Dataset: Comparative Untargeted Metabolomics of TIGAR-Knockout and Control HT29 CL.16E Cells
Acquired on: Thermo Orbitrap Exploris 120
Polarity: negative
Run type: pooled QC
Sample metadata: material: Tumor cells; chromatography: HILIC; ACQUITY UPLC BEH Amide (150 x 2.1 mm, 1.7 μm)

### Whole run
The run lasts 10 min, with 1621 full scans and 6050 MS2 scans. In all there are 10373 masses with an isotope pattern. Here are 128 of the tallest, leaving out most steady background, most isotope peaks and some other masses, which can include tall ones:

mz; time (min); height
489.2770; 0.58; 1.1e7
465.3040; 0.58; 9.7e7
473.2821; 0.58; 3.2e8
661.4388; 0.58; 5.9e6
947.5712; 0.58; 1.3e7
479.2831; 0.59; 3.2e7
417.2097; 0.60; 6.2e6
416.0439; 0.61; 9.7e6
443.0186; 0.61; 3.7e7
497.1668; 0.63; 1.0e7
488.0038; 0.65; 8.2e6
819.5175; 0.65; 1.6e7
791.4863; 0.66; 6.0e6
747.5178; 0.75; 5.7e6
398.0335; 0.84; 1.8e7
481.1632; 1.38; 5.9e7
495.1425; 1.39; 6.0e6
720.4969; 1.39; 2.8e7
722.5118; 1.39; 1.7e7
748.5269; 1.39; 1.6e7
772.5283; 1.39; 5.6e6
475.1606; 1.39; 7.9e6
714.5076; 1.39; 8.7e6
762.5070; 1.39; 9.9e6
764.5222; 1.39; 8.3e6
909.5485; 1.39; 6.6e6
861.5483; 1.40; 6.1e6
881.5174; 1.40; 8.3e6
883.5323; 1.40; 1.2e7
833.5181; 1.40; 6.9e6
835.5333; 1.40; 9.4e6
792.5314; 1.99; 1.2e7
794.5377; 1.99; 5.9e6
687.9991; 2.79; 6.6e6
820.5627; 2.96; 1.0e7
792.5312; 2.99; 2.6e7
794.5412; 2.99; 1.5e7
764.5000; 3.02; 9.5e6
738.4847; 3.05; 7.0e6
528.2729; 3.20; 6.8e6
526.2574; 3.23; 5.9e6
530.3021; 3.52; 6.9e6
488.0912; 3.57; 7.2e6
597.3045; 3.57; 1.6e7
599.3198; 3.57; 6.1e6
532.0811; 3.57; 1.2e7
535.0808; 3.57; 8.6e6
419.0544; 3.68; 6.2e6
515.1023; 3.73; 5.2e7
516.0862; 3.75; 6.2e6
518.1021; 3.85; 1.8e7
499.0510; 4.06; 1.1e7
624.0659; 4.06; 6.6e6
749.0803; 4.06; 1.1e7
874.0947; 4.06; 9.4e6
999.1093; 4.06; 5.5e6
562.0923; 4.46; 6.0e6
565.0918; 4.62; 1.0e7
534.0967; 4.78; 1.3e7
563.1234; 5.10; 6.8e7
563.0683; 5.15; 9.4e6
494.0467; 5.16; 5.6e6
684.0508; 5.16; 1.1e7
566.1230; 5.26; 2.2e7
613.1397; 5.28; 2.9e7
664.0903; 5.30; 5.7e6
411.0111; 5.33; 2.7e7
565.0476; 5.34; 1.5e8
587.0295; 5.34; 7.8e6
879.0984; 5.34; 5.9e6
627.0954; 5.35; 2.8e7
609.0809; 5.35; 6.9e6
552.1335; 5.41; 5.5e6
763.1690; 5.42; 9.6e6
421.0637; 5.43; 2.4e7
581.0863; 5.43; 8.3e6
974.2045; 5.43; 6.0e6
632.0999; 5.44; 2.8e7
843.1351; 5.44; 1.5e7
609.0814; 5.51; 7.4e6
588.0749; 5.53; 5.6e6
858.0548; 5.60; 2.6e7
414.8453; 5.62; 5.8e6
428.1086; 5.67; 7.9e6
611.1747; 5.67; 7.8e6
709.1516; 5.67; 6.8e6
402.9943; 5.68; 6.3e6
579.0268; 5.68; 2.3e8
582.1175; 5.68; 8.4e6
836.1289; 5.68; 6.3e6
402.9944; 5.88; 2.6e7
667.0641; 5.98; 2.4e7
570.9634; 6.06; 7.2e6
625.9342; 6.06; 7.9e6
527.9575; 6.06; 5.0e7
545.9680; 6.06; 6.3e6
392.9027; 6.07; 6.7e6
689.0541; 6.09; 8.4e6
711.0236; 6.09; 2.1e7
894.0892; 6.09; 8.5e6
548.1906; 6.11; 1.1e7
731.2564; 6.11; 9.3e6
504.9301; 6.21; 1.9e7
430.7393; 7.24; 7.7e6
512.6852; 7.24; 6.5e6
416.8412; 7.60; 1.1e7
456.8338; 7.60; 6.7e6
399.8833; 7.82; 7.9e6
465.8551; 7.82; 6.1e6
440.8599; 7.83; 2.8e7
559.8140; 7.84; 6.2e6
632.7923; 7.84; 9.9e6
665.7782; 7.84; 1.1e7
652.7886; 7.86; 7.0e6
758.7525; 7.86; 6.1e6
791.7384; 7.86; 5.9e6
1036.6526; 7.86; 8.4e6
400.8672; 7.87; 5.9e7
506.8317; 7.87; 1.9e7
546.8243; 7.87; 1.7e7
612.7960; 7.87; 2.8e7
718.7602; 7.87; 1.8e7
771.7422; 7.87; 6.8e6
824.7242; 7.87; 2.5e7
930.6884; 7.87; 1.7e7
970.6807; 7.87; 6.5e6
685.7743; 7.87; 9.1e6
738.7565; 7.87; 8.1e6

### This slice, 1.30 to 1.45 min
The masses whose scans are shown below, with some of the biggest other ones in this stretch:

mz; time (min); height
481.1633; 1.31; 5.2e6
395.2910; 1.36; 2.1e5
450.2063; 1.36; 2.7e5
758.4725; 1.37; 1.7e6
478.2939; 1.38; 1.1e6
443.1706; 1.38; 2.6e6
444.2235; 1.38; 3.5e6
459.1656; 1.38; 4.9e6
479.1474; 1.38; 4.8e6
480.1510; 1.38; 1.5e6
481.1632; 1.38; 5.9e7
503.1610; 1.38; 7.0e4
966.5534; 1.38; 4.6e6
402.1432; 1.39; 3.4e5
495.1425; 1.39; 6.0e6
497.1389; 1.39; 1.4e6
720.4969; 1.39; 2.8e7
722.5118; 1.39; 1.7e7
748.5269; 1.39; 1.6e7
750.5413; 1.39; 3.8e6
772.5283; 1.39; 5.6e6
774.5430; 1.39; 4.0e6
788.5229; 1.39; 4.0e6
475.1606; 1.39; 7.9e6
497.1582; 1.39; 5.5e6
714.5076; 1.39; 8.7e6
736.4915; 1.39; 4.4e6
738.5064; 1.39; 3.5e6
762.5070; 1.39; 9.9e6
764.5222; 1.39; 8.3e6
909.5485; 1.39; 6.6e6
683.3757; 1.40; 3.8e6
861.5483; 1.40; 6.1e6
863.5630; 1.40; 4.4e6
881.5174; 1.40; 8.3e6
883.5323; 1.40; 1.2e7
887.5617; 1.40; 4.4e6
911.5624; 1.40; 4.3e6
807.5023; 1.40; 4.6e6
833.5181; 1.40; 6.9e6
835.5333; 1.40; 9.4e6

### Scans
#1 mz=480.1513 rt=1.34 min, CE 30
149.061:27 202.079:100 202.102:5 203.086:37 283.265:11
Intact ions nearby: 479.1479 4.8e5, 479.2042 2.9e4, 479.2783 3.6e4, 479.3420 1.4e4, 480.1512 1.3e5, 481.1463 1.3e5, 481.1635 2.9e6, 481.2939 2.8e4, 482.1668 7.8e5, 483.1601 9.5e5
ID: Tentative formulas, best first: C22H26NO11- 0.86.

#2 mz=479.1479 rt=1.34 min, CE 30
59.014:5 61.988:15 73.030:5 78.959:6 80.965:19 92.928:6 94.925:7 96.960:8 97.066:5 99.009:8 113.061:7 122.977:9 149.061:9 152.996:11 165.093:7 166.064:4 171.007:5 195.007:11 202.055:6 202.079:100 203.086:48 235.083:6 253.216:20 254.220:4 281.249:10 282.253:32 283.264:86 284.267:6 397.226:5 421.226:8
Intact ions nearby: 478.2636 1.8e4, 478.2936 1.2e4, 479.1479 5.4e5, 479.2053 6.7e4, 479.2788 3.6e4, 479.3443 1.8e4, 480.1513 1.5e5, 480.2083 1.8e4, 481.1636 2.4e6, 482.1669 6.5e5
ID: Tentative composition C24H28ClO8-. Another ion of the same compound would help confirm this.

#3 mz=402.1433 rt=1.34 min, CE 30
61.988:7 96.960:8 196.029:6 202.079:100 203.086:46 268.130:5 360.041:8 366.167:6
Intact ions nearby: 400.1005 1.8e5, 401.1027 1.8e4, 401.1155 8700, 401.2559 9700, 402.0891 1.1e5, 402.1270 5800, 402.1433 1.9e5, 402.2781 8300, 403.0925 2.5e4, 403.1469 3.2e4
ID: Tentative formulas, best first: C16H25N3O7P- 0.28.

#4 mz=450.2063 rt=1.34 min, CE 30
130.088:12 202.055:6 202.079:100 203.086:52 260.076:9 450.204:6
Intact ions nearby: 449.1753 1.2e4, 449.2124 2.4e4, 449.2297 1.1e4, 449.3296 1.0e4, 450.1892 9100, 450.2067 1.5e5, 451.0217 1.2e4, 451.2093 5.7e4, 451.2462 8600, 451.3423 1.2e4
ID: Tentative formulas, best first: C22H32N3O5S- 0.56. Top candidate: [M-H]- of C22H33N3O5S. Assuming C22H32N3O5S-: peaks explained: 260.076 C14H14NO2S-, 202.055 C8H12NO3S-, 130.088 C6H12NO2-.

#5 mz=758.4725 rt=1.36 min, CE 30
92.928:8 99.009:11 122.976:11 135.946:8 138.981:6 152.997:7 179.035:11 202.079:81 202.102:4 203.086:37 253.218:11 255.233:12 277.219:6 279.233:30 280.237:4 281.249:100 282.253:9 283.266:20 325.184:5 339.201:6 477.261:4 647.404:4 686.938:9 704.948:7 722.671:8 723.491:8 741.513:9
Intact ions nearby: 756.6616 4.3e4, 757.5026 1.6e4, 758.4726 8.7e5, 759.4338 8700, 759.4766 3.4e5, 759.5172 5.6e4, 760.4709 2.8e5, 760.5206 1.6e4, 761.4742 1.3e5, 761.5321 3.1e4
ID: A weak lead: PE 36:5, C41H72NO8P, [M+Na-2H]-. Another ion of the same compound would help confirm this. (p = 0.65).
Peaks:
99.009: C4H3O3-
179.035: C9H7O4-
255.233: C16H31O2-
279.233: C18H31O2-
281.249: C18H33O2-
647.404: C35H61NaO7P-

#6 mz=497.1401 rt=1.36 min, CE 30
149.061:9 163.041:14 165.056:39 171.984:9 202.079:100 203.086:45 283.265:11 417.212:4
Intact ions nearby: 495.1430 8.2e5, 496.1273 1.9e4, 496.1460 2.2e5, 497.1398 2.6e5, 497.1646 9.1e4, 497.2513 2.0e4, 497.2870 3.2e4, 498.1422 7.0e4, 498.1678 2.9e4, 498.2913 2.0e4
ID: Tentative composition C24H26NaO10-. Another ion of the same compound would help confirm this. (p = 0.61).
Peaks:
149.061: C9H9O2-
163.041: C9H7O3-
165.056: C9H9O3-

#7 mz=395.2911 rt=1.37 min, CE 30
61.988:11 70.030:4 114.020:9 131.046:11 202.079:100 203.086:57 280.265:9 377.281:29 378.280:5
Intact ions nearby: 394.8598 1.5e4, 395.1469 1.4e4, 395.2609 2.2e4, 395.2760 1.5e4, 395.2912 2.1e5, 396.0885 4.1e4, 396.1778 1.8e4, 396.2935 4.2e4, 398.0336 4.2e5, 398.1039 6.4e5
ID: Tentative composition C22H39N2O4-. (p = 0.63).
Peaks:
70.030: C3H4NO-
114.020: C4H4NO3-
131.046: C4H7N2O3-
280.265: C18H34NO-
377.281: C22H37N2O3- (H2O lost)

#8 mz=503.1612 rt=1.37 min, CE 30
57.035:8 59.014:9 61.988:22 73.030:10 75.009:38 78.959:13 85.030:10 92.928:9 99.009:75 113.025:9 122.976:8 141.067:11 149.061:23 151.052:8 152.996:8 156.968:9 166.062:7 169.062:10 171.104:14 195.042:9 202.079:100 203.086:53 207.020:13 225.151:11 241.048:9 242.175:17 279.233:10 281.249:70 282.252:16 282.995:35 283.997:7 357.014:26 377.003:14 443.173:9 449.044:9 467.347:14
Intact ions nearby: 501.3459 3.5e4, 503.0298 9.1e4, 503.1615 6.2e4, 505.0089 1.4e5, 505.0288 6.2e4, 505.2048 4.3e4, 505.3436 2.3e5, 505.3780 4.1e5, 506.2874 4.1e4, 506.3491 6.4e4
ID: Tentative composition C18H31O16-. (p = 0.80) The spectrum may be mixed.
Peaks:
57.035: C3H5O-
59.014: C2H3O2-
73.030: C3H5O2-
75.009: C2H3O3-
85.030: C4H5O2-
99.009: C4H3O3-
113.025: C5H5O3-
149.061: C9H9O2-
282.995: C7H7O12-

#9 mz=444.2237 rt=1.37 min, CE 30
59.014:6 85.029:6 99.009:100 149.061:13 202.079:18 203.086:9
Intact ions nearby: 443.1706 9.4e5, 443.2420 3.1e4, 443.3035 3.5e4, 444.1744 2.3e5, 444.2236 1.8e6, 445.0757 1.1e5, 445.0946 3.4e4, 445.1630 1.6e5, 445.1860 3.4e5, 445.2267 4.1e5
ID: C21H34NO9- fits the precursor's mass; [M-H]- of C21H35NO9. Structure not assigned.
Peaks:
59.014: C2H3O2-
85.029: C4H5O2-
99.009: C4H3O3-
149.061: C9H9O2-

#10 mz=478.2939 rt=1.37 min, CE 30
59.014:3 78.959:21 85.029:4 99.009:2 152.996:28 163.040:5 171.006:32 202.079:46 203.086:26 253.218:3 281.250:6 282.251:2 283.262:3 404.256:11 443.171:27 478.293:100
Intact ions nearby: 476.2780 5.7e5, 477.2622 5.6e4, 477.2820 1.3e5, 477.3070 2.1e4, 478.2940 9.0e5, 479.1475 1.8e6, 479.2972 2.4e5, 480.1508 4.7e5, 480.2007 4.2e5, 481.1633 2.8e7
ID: Tentative composition C23H45NO7P-. (p = 0.54).
Peaks:
59.014: C2H3O2-
78.959: O3P-
85.029: C4H5O2-
99.009: C4H3O3-
152.996: C3H6O5P-
163.040: C9H7O3-
171.006: C3H8O6P-
253.218: C16H29O2-
404.256: C20H39NO5P- (C3H6O2 lost)
478.293: C23H45NO7P- (precursor)

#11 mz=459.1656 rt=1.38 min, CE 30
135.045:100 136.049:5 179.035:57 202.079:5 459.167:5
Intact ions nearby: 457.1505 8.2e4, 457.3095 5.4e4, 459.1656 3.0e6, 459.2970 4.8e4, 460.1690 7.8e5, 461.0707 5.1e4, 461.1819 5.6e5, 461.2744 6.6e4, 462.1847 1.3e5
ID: Tentative composition C24H27O9-. (p = 0.58).
Peaks:
135.045: C8H7O2-
179.035: C9H7O4-
459.167: C24H27O9- (precursor)

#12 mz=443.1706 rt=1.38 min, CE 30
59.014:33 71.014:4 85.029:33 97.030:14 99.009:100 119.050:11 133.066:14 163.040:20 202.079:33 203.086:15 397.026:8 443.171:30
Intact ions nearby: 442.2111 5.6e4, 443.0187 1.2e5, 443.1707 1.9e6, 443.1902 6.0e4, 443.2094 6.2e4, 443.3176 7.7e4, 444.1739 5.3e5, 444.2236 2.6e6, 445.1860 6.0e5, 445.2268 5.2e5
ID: Tentative composition C24H27O8-. (p = 0.83).
Peaks:
59.014: C2H3O2-
71.014: C3H3O2-
85.029: C4H5O2-
97.030: C5H5O2-
99.009: C4H3O3-
119.050: C8H7O-
133.066: C9H9O-
163.040: C9H7O3-
443.171: C24H27O8- (precursor)

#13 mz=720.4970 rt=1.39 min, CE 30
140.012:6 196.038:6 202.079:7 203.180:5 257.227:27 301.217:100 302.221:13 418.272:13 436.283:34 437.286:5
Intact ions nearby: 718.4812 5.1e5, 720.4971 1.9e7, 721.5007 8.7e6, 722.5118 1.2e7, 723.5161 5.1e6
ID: Ion C41H71NO7P-, likely [M-H]- of C41H72NO7P; structure open. (p = 0.99). Likely class: Glycerophospholipids.
Peaks:
140.012: C2H7NO4P-
196.038: C5H11NO5P-
203.180: C15H23-
257.227: C19H29-
301.217: C20H29O2-
418.272: C21H41NO5P-
436.283: C21H43NO6P-

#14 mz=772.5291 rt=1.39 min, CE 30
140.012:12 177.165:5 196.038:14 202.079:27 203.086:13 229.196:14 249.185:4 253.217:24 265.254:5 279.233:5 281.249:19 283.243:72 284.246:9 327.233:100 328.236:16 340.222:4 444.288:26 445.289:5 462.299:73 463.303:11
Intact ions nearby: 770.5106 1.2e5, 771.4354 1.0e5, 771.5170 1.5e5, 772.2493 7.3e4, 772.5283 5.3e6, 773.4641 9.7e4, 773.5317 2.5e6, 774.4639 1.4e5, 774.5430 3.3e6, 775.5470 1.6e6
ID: C45H76NO7P, [M-H]-: PE O-40:8 or an isomer (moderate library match). (ether phosphatidylethanolamine).
Peaks:
177.165: C13H21-
196.038: C5H11NO5P-
229.196: C17H25-
249.185: C16H25O2-
253.217: C16H29O2-
265.254: C18H33O-
281.249: C18H33O2-
283.243: C21H31-
327.233: C22H31O2-
444.288: C23H43NO5P-
462.299: C23H45NO6P-

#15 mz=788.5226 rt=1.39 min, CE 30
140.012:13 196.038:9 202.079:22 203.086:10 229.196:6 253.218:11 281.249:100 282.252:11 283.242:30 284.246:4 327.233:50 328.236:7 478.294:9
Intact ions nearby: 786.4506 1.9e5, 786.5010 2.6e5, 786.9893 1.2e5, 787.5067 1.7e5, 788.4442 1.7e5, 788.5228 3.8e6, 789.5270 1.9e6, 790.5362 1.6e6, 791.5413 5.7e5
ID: Level 3: PE 18:1_22:6 | C45H76NO8P | [M-H]-.
Peaks:
140.012: C2H7NO4P-
196.038: C5H11NO5P-
229.196: C17H25-
253.218: C16H29O2-
281.249: C18H33O2-
283.242: C21H31-
327.233: C22H31O2-
478.294: C23H45NO7P-

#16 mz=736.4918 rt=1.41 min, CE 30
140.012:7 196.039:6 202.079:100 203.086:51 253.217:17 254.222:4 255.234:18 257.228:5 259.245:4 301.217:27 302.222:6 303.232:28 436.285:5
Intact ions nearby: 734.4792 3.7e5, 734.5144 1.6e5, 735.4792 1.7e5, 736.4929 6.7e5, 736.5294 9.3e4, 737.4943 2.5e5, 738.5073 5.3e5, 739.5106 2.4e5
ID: Elutes with scan 5, and together they fit one molecule, C41H72NO8P, as [M+Na-2H]- there and [M-H]- here. PE 36:5, C41H72NO8P, [M-H]-; phosphatidylethanolamine by its class-specific fragments.
Peaks:
140.012: C2H7NO4P-
253.217: C16H29O2-
257.228: C19H29-
301.217: C20H29O2-
303.232: C20H31O2-

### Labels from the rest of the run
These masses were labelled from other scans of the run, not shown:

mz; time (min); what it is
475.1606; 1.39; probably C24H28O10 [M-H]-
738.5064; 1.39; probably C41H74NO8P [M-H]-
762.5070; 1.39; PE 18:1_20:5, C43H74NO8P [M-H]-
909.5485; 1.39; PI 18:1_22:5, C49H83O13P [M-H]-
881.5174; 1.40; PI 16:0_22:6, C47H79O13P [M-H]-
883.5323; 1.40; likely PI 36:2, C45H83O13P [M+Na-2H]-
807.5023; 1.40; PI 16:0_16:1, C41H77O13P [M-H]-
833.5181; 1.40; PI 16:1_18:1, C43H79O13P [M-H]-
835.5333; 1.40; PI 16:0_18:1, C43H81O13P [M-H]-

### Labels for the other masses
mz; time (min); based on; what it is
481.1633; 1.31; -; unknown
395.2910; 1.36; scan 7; tentatively C22H39N2O4-
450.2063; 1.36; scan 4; unknown
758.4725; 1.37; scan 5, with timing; probably [M+Na-2H]- of the molecule that gives 736.4915 (PE 36:5)
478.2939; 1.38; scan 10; tentatively C23H45NO7P-
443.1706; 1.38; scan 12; tentatively C24H27O8-
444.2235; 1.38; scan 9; probably C21H35NO9 [M-H]-
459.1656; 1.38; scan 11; tentatively C24H27O9-
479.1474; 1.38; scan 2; tentatively C24H28ClO8-
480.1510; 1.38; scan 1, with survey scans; probably an isotope peak of 479.1474
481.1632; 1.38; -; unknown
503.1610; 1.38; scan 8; tentatively C18H31O16- (the spectrum may be mixed)
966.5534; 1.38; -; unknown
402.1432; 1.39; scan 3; unknown
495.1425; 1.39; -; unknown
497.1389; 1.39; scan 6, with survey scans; probably an isotope peak of 495.1425, and not the ion that its scan alone suggests
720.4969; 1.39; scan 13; probably C41H72NO7P [M-H]-
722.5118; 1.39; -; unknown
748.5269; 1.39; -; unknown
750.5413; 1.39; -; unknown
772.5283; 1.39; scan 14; tentatively PE O-40:8 or an isomer, C45H76NO7P [M-H]-
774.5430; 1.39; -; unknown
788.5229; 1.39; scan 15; PE 18:1_22:6, C45H76NO8P [M-H]-
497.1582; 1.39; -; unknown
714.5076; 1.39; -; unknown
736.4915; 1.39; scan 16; PE 36:5, C41H72NO8P [M-H]-
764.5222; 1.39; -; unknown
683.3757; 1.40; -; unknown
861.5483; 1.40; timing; probably [M-H]- of the molecule that gives 883.5323 (likely PI 36:2)
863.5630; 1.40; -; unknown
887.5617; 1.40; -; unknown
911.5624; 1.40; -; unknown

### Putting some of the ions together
- At 1.39 min, 2 masses probably come from one molecule, PE 36:5 (C41H72NO8P): 736.4915 [M-H]- and 758.4725 [M+Na-2H]-.
- At 1.40 min, 2 masses probably come from one molecule, likely PI 36:2 (C45H83O13P): 883.5323 [M+Na-2H]- and 861.5483 [M-H]-.